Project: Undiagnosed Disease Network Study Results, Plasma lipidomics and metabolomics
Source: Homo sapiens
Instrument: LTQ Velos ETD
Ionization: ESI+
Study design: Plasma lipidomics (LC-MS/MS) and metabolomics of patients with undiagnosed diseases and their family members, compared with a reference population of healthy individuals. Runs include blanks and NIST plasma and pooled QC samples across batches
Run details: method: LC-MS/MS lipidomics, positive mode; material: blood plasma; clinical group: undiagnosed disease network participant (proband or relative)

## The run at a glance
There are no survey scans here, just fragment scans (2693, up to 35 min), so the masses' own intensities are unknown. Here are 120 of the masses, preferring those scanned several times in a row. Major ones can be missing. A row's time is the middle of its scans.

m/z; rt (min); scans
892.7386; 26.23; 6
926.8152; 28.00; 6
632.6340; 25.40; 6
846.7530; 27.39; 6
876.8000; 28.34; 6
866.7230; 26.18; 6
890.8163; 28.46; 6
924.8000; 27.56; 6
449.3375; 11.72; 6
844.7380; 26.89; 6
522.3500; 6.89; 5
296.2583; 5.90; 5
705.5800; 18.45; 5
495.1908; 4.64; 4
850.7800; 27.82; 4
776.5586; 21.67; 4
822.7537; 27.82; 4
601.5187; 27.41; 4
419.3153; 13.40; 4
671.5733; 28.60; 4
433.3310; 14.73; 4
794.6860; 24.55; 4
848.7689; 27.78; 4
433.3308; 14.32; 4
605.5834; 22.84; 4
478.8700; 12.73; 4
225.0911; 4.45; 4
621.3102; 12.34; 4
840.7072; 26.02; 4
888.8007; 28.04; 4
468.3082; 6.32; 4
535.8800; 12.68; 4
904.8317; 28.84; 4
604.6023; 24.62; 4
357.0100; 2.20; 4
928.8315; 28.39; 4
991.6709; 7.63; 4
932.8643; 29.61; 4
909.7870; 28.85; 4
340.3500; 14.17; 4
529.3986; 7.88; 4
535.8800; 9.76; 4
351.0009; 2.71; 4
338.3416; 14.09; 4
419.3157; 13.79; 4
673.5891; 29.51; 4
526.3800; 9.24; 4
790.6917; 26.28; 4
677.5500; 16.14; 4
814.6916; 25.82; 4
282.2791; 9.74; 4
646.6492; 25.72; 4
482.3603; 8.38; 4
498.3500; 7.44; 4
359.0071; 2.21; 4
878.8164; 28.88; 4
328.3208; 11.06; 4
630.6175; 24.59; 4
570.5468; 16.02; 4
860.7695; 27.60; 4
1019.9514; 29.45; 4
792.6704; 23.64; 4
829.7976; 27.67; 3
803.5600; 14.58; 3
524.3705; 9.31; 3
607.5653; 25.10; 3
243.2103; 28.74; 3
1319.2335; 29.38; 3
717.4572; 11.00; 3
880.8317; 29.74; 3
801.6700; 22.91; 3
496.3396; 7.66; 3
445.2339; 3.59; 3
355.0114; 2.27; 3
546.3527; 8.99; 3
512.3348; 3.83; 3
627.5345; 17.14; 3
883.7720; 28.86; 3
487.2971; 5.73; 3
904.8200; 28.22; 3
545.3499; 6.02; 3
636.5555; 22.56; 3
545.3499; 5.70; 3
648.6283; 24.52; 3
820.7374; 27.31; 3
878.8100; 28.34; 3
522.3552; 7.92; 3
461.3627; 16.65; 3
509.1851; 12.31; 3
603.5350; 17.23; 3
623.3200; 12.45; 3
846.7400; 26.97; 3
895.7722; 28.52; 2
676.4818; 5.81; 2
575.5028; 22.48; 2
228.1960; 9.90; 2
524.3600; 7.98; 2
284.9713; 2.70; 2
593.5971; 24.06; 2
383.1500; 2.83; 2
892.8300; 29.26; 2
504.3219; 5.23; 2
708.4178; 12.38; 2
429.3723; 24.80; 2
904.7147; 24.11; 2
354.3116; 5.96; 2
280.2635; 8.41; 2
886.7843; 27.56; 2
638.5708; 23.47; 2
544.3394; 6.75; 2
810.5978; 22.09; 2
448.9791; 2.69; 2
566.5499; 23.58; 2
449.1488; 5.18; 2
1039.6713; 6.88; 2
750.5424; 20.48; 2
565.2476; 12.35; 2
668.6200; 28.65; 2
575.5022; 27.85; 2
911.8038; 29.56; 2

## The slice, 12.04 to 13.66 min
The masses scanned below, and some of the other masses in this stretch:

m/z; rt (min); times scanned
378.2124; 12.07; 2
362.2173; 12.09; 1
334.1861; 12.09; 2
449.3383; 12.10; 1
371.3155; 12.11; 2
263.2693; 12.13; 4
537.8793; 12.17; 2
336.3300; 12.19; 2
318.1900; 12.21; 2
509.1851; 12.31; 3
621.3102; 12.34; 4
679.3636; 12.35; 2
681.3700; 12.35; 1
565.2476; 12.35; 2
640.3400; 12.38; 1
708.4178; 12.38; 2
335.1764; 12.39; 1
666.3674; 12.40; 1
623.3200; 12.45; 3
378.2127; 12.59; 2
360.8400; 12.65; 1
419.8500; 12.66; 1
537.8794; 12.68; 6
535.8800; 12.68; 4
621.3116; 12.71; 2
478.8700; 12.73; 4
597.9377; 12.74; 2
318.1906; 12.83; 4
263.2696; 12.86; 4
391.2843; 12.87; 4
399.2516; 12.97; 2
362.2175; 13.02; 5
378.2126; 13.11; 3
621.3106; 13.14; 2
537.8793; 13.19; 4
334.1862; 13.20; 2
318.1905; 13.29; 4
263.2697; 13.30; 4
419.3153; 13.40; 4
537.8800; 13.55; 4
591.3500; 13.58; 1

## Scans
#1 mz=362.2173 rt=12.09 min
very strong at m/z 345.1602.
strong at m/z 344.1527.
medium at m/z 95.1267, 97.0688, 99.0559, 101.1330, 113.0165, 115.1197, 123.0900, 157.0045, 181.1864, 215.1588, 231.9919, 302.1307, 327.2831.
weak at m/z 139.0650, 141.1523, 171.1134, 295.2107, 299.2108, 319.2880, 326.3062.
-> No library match. No confident formula. By mass alone: 101.1330 C7H17+, 99.0559 C4H7N2O+.

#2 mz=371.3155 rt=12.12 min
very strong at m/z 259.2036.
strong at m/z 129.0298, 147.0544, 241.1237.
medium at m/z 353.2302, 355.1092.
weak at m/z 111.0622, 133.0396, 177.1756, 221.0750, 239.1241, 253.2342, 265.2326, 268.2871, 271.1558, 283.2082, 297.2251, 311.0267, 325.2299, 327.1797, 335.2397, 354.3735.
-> Ion formula C22H43O4+; adduct and structure open. A better scan would help confirm this. Much of the strong signal is not assigned to this ion.

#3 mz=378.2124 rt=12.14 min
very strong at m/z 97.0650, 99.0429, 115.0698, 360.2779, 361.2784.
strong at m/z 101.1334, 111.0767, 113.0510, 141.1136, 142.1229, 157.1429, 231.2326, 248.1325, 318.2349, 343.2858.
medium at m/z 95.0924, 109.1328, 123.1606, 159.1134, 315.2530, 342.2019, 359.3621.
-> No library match. No confident formula. By mass alone: 142.1229 C8H16NO+, 141.1136 C6H13N4+, 97.0650 C6H9O+.

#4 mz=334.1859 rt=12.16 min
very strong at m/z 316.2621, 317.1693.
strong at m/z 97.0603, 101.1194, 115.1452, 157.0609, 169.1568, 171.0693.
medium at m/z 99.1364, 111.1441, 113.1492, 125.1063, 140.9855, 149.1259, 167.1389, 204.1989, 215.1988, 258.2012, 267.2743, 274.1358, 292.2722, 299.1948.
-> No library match. No confident formula. By mass alone: 157.0609 C6H9N2O3+.

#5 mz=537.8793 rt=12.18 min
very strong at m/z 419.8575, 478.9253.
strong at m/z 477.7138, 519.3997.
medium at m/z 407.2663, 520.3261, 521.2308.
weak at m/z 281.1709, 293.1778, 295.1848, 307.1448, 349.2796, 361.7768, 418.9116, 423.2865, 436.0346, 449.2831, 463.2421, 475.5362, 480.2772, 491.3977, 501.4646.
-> Likely inorganic or metal-containing ion. A better scan would help confirm this.

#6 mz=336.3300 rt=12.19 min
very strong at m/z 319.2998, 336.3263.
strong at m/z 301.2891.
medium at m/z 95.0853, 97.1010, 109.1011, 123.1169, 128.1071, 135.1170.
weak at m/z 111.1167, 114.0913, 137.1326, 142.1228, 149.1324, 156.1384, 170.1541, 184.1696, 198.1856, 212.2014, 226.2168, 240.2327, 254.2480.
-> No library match. No confident formula. By mass alone: 135.1170 C10H15+, 128.1071 C7H14NO+, 123.1169 C9H15+, 114.0913 C6H12NO+, 111.1167 C8H15+, 109.1011 C8H13+, 97.1010 C7H13+, 95.0853 C7H11+.

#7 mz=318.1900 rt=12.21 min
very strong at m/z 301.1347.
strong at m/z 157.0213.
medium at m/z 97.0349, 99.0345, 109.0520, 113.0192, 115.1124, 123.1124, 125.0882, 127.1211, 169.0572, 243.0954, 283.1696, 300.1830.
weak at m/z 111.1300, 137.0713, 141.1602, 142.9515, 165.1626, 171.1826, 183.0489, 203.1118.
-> Ion formula C15H28NO6+; adduct and structure open. A better scan would help confirm this. Much of the strong signal is not assigned to this ion.

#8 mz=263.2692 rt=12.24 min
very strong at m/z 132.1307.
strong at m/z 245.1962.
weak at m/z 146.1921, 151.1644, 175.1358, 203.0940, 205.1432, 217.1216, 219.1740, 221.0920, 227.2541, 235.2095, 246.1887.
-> Tentative composition C14H35N2O2+. A better scan would help confirm this. Much of the strong signal is not assigned to this ion.

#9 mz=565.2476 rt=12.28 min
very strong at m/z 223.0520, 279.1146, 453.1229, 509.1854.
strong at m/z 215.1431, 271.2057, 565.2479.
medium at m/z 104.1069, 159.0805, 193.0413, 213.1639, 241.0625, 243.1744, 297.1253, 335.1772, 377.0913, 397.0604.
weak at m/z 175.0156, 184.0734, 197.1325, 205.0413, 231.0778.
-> Tentative composition C29H43O7P2+.
Assigned peaks:
565.2479 precursor
509.1854 C25H35O7P2+
453.1229 C21H27O7P2+
397.0604 C17H19O7P2+
377.0913 C15H23O7P2+
335.1772 C19H28O3P+
297.1253 C15H22O4P+
279.1146 C15H20O3P+
271.2057 C19H27O+
243.1744 C17H23O+
241.0625 C11H14O4P+
223.0520 C11H12O3P+
215.1431 C15H19O+
213.1639 C16H21+
159.0805 C11H11O+

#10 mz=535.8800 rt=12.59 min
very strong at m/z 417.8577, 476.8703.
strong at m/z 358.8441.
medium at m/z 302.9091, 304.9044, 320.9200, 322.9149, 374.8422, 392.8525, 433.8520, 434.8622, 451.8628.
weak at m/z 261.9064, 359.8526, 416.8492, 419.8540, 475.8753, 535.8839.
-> Likely inorganic or metal-containing ion.

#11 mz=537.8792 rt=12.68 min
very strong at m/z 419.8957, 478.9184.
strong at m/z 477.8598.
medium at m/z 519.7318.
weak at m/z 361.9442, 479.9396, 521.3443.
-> Likely inorganic or metal-containing ion.

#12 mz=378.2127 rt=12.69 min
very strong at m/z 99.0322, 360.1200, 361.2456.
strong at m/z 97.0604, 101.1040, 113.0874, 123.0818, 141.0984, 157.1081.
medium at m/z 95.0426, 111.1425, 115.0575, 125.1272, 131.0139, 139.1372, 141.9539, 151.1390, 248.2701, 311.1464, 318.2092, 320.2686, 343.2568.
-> Tentative composition C17H32NO8+. A better scan would help confirm this.

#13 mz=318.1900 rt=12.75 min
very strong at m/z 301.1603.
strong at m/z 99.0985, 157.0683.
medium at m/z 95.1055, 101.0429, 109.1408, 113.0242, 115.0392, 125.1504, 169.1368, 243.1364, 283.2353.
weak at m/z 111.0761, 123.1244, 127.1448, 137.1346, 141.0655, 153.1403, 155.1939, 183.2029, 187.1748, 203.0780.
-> Ion formula C15H28NO6+; adduct and structure open. A better scan would help confirm this.

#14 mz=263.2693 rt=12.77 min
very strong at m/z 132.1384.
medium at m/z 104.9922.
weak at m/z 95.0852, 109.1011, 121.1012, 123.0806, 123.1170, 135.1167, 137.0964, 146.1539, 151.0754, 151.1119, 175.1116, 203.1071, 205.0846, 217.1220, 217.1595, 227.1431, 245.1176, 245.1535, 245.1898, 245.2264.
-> Tentative composition C14H35N2O2+.
Assigned peaks:
132.1384 C7H18NO+

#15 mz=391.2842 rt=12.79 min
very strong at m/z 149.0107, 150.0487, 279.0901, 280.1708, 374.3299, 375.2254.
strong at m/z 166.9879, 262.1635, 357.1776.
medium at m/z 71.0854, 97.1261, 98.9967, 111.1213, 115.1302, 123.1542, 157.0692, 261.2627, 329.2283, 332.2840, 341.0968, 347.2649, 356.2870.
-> Tentative composition C24H39O4+. Much of the strong signal is not assigned to this ion.

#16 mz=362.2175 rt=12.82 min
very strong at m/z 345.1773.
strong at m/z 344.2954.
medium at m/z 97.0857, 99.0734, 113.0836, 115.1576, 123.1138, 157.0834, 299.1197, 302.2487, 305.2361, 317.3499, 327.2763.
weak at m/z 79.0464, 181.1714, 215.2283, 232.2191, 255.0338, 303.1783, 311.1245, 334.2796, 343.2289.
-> Ion formula C17H32NO7+; adduct and structure open. A better scan would help confirm this.

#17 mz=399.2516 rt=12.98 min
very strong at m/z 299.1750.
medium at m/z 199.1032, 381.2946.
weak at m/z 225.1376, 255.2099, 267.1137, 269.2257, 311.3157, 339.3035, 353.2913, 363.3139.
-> Ion formula C18H40O7P+; adduct and structure open. A better scan would help confirm this.

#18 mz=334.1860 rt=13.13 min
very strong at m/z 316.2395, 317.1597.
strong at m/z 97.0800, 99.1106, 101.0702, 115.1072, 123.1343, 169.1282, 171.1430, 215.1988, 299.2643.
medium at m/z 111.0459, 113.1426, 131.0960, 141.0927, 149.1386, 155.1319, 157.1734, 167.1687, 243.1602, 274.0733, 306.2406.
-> Ion formula C15H28NO7+; adduct and structure open. A better scan would help confirm this.

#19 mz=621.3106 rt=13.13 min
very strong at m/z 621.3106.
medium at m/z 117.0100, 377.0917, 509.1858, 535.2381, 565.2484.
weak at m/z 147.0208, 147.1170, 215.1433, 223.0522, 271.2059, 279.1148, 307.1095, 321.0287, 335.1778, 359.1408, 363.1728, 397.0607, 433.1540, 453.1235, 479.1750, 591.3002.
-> C33H51O7P2+; most likely C33H50O7P2 as [M+H]+. No structure assigned. A better scan would help confirm this.
Assigned peaks:
621.3106 precursor
591.3002 C32H49O6P2+
565.2484 C29H43O7P2+
535.2381 C28H41O6P2+
509.1858 C25H35O7P2+
479.1750 C24H33O6P2+
453.1235 C21H27O7P2+
433.1540 C19H31O7P2+
397.0607 C17H19O7P2+
377.0917 C15H23O7P2+
363.1728 C20H28O4P+
359.1408 C20H24O4P+
335.1778 C19H28O3P+
321.0287 C11H15O7P2+
307.1095 C16H20O4P+
279.1148 C15H20O3P+
271.2059 C19H27O+
223.0522 C11H12O3P+
215.1433 C15H19O+
147.1170 C11H15+
147.0208 C5H8O3P+
Candidates for C33H50O7P2 [M+H]+, with the chance of each:
CC(C)(C)c1ccc(OP2OCC3(CO2)COP(=O)(Oc2ccc(C(C)(C)C)cc2C(C)(C)C)OC3)c(C(C)(C)C)c1 0.29
CC(C)(C)c1ccc(OP2(=O)OCC3(CO2)COP(=O)(c2ccc(C(C)(C)C)cc2C(C)(C)C)OC3)c(C(C)(C)C)c1 (in silico) 0.03
not listed 0.68

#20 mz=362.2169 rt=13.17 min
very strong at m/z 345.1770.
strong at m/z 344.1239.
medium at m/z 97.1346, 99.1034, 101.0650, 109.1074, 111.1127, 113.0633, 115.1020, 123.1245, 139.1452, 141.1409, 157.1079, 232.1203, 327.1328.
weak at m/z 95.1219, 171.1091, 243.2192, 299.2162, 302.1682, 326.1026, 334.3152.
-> Ion formula C17H32NO7+; adduct and structure open. A better scan would help confirm this.

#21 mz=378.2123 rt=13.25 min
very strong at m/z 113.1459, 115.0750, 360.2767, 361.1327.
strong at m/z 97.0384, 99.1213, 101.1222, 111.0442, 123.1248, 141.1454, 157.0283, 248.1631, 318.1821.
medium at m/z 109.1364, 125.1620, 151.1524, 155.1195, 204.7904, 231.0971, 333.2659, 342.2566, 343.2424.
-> Tentative composition C17H32NO8+. A better scan would help confirm this.

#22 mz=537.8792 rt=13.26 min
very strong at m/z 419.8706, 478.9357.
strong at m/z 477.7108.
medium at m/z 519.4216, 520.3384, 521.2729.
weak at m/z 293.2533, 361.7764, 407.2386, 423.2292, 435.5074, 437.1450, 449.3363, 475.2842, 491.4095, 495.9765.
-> Likely inorganic or metal-containing ion. A better scan would help confirm this.

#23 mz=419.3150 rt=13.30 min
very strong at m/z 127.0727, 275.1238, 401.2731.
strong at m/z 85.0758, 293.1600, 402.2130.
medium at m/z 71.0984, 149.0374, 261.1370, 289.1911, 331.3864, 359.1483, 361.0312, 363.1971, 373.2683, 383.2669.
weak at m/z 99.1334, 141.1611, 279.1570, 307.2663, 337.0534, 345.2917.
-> Ion formula C26H43O4+; adduct and structure open. A better scan would help confirm this. Much of the strong signal is not assigned to this ion.

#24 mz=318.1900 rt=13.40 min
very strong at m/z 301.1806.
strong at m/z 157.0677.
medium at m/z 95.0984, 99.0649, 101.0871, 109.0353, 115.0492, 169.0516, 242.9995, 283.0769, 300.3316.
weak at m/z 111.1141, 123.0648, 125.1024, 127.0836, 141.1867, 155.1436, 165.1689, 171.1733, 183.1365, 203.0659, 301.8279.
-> Ion formula C15H28NO6+; adduct and structure open. A better scan would help confirm this. Much of the strong signal is not assigned to this ion.

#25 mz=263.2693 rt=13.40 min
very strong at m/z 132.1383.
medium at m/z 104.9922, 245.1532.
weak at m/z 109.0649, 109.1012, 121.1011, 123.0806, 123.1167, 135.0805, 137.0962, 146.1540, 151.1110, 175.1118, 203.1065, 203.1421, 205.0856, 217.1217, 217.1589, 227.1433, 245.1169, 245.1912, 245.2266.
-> Tentative composition C14H35N2O2+.
Assigned peaks:
132.1383 C7H18NO+

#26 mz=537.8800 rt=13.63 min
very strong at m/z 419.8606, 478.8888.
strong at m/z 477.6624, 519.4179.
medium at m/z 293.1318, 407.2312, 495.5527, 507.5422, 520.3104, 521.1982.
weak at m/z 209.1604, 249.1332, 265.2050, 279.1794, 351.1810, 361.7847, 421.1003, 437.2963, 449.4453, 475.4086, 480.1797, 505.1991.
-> Likely inorganic or metal-containing ion. A better scan would help confirm this.

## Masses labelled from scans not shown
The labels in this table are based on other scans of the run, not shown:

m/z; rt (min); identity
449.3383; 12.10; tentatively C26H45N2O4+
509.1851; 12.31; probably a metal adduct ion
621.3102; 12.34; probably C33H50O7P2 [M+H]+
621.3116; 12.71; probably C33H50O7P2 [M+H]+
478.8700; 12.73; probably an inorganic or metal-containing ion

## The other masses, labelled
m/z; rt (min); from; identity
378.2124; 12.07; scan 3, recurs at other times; unlabelled (perhaps background, or a peak's tail)
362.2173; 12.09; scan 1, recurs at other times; unlabelled (perhaps background, or a peak's tail)
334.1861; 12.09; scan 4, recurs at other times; unlabelled (perhaps background, or a peak's tail)
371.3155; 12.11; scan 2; probably C22H43O4+ (the spectrum may be mixed)
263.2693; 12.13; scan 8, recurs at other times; tentatively C14H35N2O2+ (the spectrum may be mixed) (perhaps background, or a peak's tail)
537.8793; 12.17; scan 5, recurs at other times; probably an inorganic or metal-containing ion (perhaps background, or a peak's tail)
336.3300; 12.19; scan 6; unlabelled
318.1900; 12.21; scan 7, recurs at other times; probably C15H28NO6+ (the spectrum may be mixed) (perhaps background, or a peak's tail)
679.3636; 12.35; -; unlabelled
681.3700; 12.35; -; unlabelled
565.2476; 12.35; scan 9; tentatively C29H43O7P2+
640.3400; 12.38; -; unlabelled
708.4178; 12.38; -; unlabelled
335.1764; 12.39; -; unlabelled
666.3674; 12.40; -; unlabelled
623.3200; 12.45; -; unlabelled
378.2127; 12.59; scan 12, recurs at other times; tentatively C17H32NO8+ (perhaps background, or a peak's tail)
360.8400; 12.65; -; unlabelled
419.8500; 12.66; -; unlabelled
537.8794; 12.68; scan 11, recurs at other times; probably an inorganic or metal-containing ion (perhaps background, or a peak's tail)
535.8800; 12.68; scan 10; probably an inorganic or metal-containing ion
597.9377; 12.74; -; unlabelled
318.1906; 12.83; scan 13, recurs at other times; probably C15H28NO6+ (perhaps background, or a peak's tail)
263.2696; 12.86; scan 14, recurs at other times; tentatively C14H35N2O2+ (perhaps background, or a peak's tail)
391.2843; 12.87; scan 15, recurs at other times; tentatively C24H39O4+ (the spectrum may be mixed) (perhaps background, or a peak's tail)
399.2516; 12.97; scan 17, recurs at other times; probably C18H40O7P+ (perhaps background, or a peak's tail)
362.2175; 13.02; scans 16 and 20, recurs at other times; probably C17H32NO7+ (perhaps background, or a peak's tail)
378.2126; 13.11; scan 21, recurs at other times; tentatively C17H32NO8+ (perhaps background, or a peak's tail)
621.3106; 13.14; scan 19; probably C33H50O7P2 [M+H]+
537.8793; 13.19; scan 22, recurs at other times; probably an inorganic or metal-containing ion (perhaps background, or a peak's tail)
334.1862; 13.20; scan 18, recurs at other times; probably C15H28NO7+ (perhaps background, or a peak's tail)
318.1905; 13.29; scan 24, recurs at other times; probably C15H28NO6+ (the spectrum may be mixed) (perhaps background, or a peak's tail)
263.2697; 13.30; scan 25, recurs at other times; tentatively C14H35N2O2+ (perhaps background, or a peak's tail)
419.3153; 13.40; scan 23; probably C26H43O4+ (the spectrum may be mixed)
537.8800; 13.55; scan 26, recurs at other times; probably an inorganic or metal-containing ion (perhaps background, or a peak's tail)
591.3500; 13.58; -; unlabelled